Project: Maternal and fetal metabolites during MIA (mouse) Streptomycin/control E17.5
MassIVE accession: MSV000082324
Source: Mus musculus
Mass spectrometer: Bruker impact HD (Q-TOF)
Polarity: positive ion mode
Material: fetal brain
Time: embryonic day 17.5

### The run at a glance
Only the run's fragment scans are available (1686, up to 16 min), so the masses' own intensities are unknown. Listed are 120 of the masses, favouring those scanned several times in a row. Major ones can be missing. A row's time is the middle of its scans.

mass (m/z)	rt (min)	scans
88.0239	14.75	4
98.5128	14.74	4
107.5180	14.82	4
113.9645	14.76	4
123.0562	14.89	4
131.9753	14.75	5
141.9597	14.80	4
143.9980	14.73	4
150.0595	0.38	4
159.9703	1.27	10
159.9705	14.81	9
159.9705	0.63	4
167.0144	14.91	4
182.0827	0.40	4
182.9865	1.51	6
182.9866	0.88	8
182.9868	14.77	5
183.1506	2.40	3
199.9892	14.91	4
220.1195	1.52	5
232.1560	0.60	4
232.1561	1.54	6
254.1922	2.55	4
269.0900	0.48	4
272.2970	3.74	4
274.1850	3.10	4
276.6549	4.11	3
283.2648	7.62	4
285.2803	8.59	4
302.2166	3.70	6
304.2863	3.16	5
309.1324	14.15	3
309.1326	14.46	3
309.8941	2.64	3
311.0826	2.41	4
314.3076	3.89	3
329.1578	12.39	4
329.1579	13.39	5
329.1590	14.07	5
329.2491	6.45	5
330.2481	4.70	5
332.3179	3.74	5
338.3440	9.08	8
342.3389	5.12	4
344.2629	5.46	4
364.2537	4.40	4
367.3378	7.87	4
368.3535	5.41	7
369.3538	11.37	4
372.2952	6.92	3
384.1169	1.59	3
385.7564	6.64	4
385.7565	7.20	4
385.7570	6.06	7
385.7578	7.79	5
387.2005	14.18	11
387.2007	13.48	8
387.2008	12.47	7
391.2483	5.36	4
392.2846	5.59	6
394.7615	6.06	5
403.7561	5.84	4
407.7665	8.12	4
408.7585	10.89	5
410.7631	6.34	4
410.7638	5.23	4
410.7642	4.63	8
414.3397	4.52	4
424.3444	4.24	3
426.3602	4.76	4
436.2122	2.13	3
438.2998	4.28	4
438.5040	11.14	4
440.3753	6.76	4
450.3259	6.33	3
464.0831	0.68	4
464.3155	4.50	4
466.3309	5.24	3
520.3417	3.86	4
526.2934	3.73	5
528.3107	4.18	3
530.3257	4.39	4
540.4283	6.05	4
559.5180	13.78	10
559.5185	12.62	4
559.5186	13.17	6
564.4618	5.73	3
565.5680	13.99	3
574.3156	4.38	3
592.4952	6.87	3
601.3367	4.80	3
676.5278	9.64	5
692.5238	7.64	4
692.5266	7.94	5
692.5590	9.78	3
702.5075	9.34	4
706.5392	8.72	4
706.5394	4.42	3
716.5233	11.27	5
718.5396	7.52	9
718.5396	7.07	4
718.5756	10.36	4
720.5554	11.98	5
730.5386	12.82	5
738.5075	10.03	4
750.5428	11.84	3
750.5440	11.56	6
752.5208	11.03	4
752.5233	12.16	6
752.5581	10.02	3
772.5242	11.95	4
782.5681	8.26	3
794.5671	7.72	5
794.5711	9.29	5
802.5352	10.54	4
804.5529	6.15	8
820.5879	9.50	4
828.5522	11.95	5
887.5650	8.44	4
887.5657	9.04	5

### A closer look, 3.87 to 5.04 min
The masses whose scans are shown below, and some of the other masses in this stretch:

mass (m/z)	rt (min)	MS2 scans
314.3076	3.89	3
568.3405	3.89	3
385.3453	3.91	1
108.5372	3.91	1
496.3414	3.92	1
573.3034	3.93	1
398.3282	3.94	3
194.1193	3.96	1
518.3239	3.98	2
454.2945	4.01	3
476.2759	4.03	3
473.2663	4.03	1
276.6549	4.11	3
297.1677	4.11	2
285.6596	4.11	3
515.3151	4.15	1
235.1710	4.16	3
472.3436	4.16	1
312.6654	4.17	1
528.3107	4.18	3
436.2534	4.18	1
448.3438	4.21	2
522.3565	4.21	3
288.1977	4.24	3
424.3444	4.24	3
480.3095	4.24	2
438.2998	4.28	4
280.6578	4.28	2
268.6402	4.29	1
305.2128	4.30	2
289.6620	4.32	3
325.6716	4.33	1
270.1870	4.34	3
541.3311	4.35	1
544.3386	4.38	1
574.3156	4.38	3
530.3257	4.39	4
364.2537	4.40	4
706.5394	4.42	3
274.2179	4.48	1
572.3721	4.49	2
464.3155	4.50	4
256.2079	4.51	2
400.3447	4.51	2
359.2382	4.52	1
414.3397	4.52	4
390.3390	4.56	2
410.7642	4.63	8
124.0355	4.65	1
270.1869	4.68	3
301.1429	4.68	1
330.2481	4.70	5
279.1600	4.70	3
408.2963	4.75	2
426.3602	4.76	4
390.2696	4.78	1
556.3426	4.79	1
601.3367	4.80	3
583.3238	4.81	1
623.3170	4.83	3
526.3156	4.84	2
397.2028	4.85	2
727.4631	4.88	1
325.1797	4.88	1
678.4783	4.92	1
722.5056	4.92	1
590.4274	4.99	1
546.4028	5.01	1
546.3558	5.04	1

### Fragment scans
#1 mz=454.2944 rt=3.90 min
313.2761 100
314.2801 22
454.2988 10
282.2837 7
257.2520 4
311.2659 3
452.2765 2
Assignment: Level 3: LPE 16:0 | C21H44NO7P | [M+H]+. Branching and the place of the chain on the backbone are not determined.
Peak assignments:
282.2837 C18H36NO+ (C3H9O6P lost)
313.2761 C19H37O3+ (C2H8NO4P lost)
454.2988 C21H45NO7P+ precursor

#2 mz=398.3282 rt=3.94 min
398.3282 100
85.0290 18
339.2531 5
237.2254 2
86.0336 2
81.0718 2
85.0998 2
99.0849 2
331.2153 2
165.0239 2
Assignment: Best ion formula, uncertain: C23H44NO4+. Class: Fatty Acyls.
Peak assignments:
81.0718 C6H9+
85.0290 C4H5O2+
339.2531 C20H35O4+ (C3H9N lost)
398.3282 C23H44NO4+ precursor

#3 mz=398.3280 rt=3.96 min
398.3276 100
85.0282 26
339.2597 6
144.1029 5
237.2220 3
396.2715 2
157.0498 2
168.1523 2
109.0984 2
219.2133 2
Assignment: Lipid: CAR 16:1 (C23H43NO4, [M+H]+). The chain is known only by its carbons and double bonds.
Peak assignments:
85.0282 C4H5O2+
144.1029 C7H14NO2+
157.0498 C7H9O4+
219.2133 C16H27+ (C7H17NO4 lost)
237.2220 C16H29O+ (C7H15NO3 lost)
398.3276 C23H44NO4+ precursor

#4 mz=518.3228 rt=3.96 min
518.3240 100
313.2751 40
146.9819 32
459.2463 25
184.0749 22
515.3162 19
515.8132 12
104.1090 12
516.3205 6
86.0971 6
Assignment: [M+Na]+ of LPC 16:0, C24H50NO7P.
Peak assignments:
86.0971 C5H12N+
104.1090 C5H14NO+
146.9819 C2H5NaO4P+
313.2751 C19H37O3+

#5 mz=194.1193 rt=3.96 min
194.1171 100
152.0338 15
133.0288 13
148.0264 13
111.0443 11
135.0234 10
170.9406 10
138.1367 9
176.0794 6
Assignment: Best ion formula, uncertain: C11H16NO2+. This scan alone may not settle the call.

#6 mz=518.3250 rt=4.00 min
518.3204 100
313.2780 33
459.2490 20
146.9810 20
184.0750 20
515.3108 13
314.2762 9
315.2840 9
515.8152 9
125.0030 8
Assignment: Best ion formula, uncertain: C24H50NNaO7P+. This scan alone may not settle the call.

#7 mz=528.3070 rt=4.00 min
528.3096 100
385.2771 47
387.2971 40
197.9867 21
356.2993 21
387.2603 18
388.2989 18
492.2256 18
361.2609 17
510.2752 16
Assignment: lysophosphatidylethanolamine; LPE 22:5; C27H46NO7P; [M+H]+.
Peak assignments:
356.2993 C24H38NO+ (C3H9O6P lost)
528.3096 C27H47NO7P+ precursor

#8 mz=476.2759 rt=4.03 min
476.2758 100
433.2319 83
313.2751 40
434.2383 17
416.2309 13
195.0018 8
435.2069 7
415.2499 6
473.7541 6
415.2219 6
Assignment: Elutes with scan 1, and together they fit one molecule, C21H44NO7P, as [M+H]+ there and [M+Na]+ here. A weak lead: LPE 16:0, C21H44NO7P, [M+Na]+.
Peak assignments:
313.2751 C19H37O3+ (C2H7NNaO4P lost)
415.2219 C19H37NaO6P+ (C2H7NO lost)
433.2319 C19H39NaO7P+ (C2H5N lost)
476.2758 C21H44NNaO7P+ precursor

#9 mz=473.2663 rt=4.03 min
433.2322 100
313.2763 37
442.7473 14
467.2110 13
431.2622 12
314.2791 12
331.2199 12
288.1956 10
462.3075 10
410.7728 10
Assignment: Best ion formula, uncertain: C26H42KO5+. Another ion of the same compound would help confirm this.

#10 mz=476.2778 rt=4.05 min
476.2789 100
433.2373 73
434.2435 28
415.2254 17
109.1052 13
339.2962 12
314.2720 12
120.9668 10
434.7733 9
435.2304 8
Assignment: Appears at about the same time as scan 1, and the two masses fit one molecule, C21H44NO7P, as [M+H]+ there and [M+Na]+ here. A weak lead: LPE 16:0, C21H44NO7P, [M+Na]+.
Peak assignments:
314.2720 C18H36NO3+ (C3H8NaO4P lost)
415.2254 C19H37NaO6P+ (C2H7NO lost)
433.2373 C19H39NaO7P+ (C2H5N lost)
476.2789 C21H44NNaO7P+ precursor

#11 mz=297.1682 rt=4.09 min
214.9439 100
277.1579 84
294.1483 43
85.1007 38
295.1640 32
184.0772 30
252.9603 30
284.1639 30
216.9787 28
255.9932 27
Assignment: Low-mass fragments fit 85.1007 C6H13+.

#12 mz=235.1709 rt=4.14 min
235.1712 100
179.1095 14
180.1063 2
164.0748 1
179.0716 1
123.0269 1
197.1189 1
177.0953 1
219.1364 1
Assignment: Likely 3,5-Ditert-butyl-4-hydroxybenzaldehyde, CC(C)(C)c1cc(C=O)cc(C(C)(C)C)c1O (C15H22O2, [M+H]+). This scan alone may not settle the call.
Candidates for C15H22O2 [M+H]+, with the chance of each:
3,5-Ditert-butyl-4-hydroxybenzaldehyde, CC(C)(C)c1cc(C=O)cc(C(C)(C)C)c1O 74%
3,5-Di-tert-butylsalicylaldehyde, CC(C)(C)c1cc(C=O)c(O)c(C(C)(C)C)c1 11%
other 15%
Peak assignments:
179.1095 C11H15O2+ (*c1cc(C=O)cc(C(C)(C)C)c1O)
235.1712 C15H23O2+ precursor

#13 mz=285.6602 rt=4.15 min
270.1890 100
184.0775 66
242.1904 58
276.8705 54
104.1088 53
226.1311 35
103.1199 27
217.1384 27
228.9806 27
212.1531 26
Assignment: Unknown.

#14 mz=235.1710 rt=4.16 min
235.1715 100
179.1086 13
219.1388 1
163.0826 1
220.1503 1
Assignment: Likely 3,5-Ditert-butyl-4-hydroxybenzaldehyde, CC(C)(C)c1cc(C=O)cc(C(C)(C)C)c1O (C15H22O2, [M+H]+).
Candidates for C15H22O2 [M+H]+, with the chance of each:
3,5-Ditert-butyl-4-hydroxybenzaldehyde, CC(C)(C)c1cc(C=O)cc(C(C)(C)C)c1O 80%
3,5-Di-tert-butylsalicylaldehyde, CC(C)(C)c1cc(C=O)c(O)c(C(C)(C)C)c1 12%
other 8%
Peak assignments:
179.1086 C11H15O2+ (*c1cc(C=O)cc(C(C)(C)C)c1O)
219.1388 C14H19O2+ (CH4 lost)
235.1715 C15H23O2+ precursor

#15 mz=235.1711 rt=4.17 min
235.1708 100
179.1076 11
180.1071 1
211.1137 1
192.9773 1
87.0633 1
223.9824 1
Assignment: Likely 3,5-Ditert-butyl-4-hydroxybenzaldehyde, CC(C)(C)c1cc(C=O)cc(C(C)(C)C)c1O (C15H22O2, [M+H]+). This scan alone may not settle the call.
Candidates for C15H22O2 [M+H]+, with the chance of each:
3,5-Ditert-butyl-4-hydroxybenzaldehyde, CC(C)(C)c1cc(C=O)cc(C(C)(C)C)c1O 82%
3,5-Di-tert-butylsalicylaldehyde, CC(C)(C)c1cc(C=O)c(O)c(C(C)(C)C)c1 4%
other 14%
Peak assignments:
179.1076 C11H15O2+ (*c1cc(C=O)cc(C(C)(C)C)c1O)
235.1708 C15H23O2+ precursor

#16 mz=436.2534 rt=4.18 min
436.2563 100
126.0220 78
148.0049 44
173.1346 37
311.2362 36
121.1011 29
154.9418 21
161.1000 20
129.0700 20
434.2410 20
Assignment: Low-mass fragments fit 173.1346 C13H17+.

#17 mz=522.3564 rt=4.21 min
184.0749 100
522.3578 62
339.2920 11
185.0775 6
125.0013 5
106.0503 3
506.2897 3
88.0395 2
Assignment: Ion formula C26H53NO7P+; adduct and structure open. Class: Glycerophospholipids.
Peak assignments:
125.0013 C2H6O4P+
184.0749 C5H15NO4P+
339.2920 C21H39O3+ (C5H14NO4P lost)
522.3578 C26H53NO7P+ precursor

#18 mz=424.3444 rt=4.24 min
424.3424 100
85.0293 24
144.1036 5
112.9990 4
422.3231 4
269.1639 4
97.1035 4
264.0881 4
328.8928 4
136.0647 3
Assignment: acylcarnitine; CAR 18:2; C25H45NO4; [M+H]+.
Peak assignments:
85.0293 C4H5O2+
144.1036 C7H14NO2+
424.3424 C25H46NO4+ precursor

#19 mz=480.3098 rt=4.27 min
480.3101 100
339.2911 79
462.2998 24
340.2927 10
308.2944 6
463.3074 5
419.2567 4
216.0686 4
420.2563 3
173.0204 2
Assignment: Lipid: LPE 18:1 (C23H46NO7P, [M+H]+). Double-bond position and branching are not determined.
Peak assignments:
308.2944 C20H38NO+ (C3H9O6P lost)
339.2911 C21H39O3+ (C2H8NO4P lost)
419.2567 C21H40O6P+ (C2H7NO lost)
462.2998 C23H45NO6P+ (H2O lost)
480.3101 C23H47NO7P+ precursor

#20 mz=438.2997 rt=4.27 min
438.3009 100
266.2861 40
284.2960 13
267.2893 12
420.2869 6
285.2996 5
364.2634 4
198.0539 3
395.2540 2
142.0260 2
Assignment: Likely formula C21H44NO6P ([M+H]+, ion C21H45NO6P+). Class: Glycerophospholipids.
Peak assignments:
142.0260 C2H9NO4P+
198.0539 C5H13NO5P+
266.2861 C18H36N+ (C3H9O6P lost)
284.2960 C18H38NO+ (C3H7O5P lost)
364.2634 C18H39NO4P+ (C3H6O2 lost)
420.2869 C21H43NO5P+ (H2O lost)
438.3009 C21H45NO6P+ precursor

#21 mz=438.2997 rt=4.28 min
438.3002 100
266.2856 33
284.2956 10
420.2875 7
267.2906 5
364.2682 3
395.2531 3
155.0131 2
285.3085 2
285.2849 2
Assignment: Likely formula C21H44NO6P ([M+H]+, ion C21H45NO6P+). Class: Glycerophospholipids.
Peak assignments:
266.2856 C18H36N+ (C3H9O6P lost)
284.2956 C18H38NO+ (C3H7O5P lost)
420.2875 C21H43NO5P+ (H2O lost)
438.3002 C21H45NO6P+ precursor

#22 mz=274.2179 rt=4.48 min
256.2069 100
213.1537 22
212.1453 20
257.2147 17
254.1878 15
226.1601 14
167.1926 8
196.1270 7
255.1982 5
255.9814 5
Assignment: Best ion formula, uncertain: C18H28NO+.
Peak assignments:
212.1453 C15H18N+
226.1601 C16H20N+
256.2069 C18H26N+ (H2O lost)

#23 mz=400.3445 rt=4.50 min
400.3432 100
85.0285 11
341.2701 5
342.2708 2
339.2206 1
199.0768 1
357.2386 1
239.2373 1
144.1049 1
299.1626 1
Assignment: Ion formula C23H46NO4+; adduct and structure open. Class: Fatty Acyls.
Peak assignments:
85.0285 C4H5O2+
239.2373 C16H31O+ (C7H15NO3 lost)
341.2701 C20H37O4+ (C3H9N lost)
400.3432 C23H46NO4+ precursor

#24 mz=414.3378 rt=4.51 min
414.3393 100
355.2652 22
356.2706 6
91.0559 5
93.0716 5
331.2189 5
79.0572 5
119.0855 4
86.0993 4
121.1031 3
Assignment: Best ion formula, uncertain: C27H44NO2+.

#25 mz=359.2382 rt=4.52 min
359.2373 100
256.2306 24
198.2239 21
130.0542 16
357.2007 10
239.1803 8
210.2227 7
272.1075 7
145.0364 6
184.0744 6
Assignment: Not annotated.

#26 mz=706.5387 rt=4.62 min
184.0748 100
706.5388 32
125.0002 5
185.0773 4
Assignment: Likely formula C38H76NO8P ([M+H]+, ion C38H77NO8P+). Class: Glycerophospholipids.
Peak assignments:
125.0002 C2H6O4P+
184.0748 C5H15NO4P+
706.5388 C38H77NO8P+ precursor

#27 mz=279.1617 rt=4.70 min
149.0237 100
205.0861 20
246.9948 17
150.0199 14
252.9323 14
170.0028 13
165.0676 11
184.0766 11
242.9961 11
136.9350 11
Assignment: Likely formula C16H22O4 ([M+H]+, ion C16H23O4+). Class: Benzene and substituted derivatives.
Candidates for C16H22O4 [M+H]+, with the chance of each:
Dibutyl phthalate, CCCCOC(=O)c1ccccc1C(=O)OCCCC 23%
other 77%
Peak assignments:
149.0237 C8H5O3+ (C8H18O lost)
205.0861 C12H13O3+ (C4H10O lost)

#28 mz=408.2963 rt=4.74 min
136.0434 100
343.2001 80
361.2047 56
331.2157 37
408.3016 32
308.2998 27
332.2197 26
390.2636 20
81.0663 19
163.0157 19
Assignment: No annotation.

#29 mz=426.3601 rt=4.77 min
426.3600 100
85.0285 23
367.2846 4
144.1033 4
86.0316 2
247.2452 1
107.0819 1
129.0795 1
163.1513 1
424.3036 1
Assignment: [M+H]+ of CAR 18:1, C25H47NO4 (rule-based lipid annotation). Double-bond position and branching are not determined.
Peak assignments:
85.0285 C4H5O2+
144.1033 C7H14NO2+
247.2452 C18H31+ (C7H17NO4 lost)
367.2846 C22H39O4+ (C3H9N lost)
426.3600 C25H48NO4+ precursor

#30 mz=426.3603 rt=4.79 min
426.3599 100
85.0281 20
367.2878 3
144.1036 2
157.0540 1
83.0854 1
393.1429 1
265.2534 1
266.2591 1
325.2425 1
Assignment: Fragments are those of a acylcarnitine. Mass fits CAR 18:1, C25H47NO4, as [M+H]+.
Peak assignments:
83.0854 C6H11+
85.0281 C4H5O2+
144.1036 C7H14NO2+
265.2534 C18H33O+ (C7H15NO3 lost)
367.2878 C22H39O4+ (C3H9N lost)
426.3599 C25H48NO4+ precursor

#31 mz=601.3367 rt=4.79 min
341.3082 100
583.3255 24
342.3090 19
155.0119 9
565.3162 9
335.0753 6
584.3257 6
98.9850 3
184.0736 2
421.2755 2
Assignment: [M+H]+ of LPI 18:0, C27H53O12P.
Peak assignments:
155.0119 C3H8O5P+
335.0753 C9H20O11P+
341.3082 C21H41O3+
565.3162 C27H50O10P+ (2 H2O lost)
583.3255 C27H52O11P+ (H2O lost)

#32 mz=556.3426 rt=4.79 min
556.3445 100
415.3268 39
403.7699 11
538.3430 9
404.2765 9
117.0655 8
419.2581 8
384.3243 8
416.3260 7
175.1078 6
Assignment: Lipid: LPE 24:5 (C29H50NO7P, [M+H]+). The chain is known only by its carbons and double bonds.
Peak assignments:
415.3268 C27H43O3+ (C2H8NO4P lost)
556.3445 C29H51NO7P+ precursor

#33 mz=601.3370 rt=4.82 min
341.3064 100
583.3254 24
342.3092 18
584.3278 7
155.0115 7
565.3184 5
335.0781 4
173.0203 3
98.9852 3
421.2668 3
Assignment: [M+H]+ of LPI 18:0, C27H53O12P.
Peak assignments:
155.0115 C3H8O5P+
335.0781 C9H20O11P+
341.3064 C21H41O3+
565.3184 C27H50O10P+ (2 H2O lost)
583.3254 C27H52O11P+ (H2O lost)

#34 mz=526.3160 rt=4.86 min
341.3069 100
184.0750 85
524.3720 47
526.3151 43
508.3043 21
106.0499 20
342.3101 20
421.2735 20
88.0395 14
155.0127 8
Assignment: [M+H]+ of LPS 18:0, C24H48NO9P.
Peak assignments:
88.0395 C3H6NO2+
106.0499 C3H8NO3+
184.0750 C5H15NO4P+
341.3069 C21H41O3+ (C3H8NO6P lost)
421.2735 C21H42O6P+ (C3H7NO3 lost)
508.3043 C24H47NO8P+ (H2O lost)
526.3151 C24H49NO9P+ precursor

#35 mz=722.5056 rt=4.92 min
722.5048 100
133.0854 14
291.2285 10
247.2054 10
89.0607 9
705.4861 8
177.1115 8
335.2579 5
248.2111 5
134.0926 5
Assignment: Ion formula C37H72NO12+; adduct and structure open. Class: Phenol ethers.
Peak assignments:
89.0607 C4H9O2+
133.0854 C6H13O3+
247.2054 C17H27O+
335.2579 C21H35O3+
705.4861 C37H69O12+ (NH3 lost)
722.5048 C37H72NO12+ precursor

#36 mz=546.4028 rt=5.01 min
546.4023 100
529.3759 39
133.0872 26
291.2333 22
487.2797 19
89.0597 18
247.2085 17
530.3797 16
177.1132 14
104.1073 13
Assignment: Ion formula C29H56NO8+; adduct and structure open.
Peak assignments:
247.2085 C17H27O+
291.2333 C19H31O2+
529.3759 C29H53O8+ (NH3 lost)
546.4023 C29H56NO8+ precursor

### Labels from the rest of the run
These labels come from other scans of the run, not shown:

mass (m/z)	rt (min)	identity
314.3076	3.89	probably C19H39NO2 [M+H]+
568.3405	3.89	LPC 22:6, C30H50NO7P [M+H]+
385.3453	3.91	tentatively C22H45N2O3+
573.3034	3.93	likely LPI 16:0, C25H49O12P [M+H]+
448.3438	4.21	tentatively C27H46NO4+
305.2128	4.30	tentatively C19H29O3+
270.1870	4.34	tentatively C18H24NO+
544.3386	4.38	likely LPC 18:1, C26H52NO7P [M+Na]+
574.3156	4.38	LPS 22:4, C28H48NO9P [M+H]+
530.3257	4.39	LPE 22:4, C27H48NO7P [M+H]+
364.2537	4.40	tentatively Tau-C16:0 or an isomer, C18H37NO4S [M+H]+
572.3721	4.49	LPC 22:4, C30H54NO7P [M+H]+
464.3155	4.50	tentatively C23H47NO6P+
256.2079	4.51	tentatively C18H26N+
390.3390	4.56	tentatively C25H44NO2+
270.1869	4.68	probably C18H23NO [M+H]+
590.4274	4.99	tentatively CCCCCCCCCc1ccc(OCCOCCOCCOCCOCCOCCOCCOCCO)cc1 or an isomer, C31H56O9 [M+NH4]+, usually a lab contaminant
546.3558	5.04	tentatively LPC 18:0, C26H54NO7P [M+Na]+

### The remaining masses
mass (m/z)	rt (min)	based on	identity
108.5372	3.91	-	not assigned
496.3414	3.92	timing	probably [M+H]+ of the molecule that gives 518.3239 (LPC 16:0)
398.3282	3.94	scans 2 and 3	CAR 16:1, C23H43NO4 [M+H]+
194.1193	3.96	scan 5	tentatively C11H16NO2+
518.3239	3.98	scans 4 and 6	LPC 16:0, C24H50NO7P [M+Na]+
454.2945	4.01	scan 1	LPE 16:0, C21H44NO7P [M+H]+
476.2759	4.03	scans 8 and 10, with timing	probably [M+Na]+ of the molecule that gives 454.2945 (LPE 16:0)
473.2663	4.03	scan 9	tentatively C26H42KO5+
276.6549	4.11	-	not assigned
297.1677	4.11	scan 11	not assigned
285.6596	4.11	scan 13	not assigned
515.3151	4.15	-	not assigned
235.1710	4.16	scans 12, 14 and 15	likely 3,5-Ditert-butyl-4-hydroxybenzaldehyde, C15H22O2 [M+H]+, usually a lab contaminant
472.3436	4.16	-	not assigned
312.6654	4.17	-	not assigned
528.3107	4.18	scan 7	LPE 22:5, C27H46NO7P [M+H]+
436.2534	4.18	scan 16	not assigned
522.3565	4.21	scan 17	C26H53NO7P+
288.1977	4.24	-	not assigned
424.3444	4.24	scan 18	CAR 18:2, C25H45NO4 [M+H]+
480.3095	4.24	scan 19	LPE 18:1, C23H46NO7P [M+H]+
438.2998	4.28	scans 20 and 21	probably C21H44NO6P [M+H]+
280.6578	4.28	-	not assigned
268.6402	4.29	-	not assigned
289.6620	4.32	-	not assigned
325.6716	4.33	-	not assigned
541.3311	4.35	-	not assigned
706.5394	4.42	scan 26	probably C38H76NO8P [M+H]+
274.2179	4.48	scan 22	tentatively C18H28NO+
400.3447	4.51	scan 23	C23H46NO4+
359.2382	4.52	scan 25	not assigned
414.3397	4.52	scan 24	tentatively C27H44NO2+
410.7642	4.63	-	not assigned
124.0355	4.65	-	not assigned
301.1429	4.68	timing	probably [M+Na]+ of the molecule that gives 279.1600 (C16H22O4)
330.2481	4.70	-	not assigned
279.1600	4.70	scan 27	probably C16H22O4 [M+H]+
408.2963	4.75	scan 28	not assigned
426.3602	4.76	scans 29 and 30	CAR 18:1, C25H47NO4 [M+H]+
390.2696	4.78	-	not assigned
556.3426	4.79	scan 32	LPE 24:5, C29H50NO7P [M+H]+
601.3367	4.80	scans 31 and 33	LPI 18:0, C27H53O12P [M+H]+
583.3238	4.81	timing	probably [M+H-H2O]+ of the molecule that gives 601.3367 (LPI 18:0)
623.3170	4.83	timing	probably [M+Na]+ of the molecule that gives 601.3367 (LPI 18:0)
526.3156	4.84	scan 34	LPS 18:0, C24H48NO9P [M+H]+
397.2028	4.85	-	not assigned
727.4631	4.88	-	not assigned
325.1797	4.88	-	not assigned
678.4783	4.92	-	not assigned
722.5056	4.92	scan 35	C37H72NO12+
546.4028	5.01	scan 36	C29H56NO8+

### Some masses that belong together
- At 3.98 min, 2 masses probably come from one molecule, LPC 16:0 (C24H50NO7P): 518.3239 [M+Na]+ and 496.3414 [M+H]+.
- At 4.01 min, 2 masses probably come from one molecule, LPE 16:0 (C21H44NO7P): 454.2945 [M+H]+ and 476.2759 [M+Na]+.
- At 4.70 min, 2 masses probably come from one molecule, C16H22O4: 279.1600 [M+H]+ and 301.1429 [M+Na]+.
- At 4.80 min, 3 masses probably come from one molecule, LPI 18:0 (C27H53O12P): 601.3367 [M+H]+, 623.3170 [M+Na]+ and 583.3238 [M+H-H2O]+.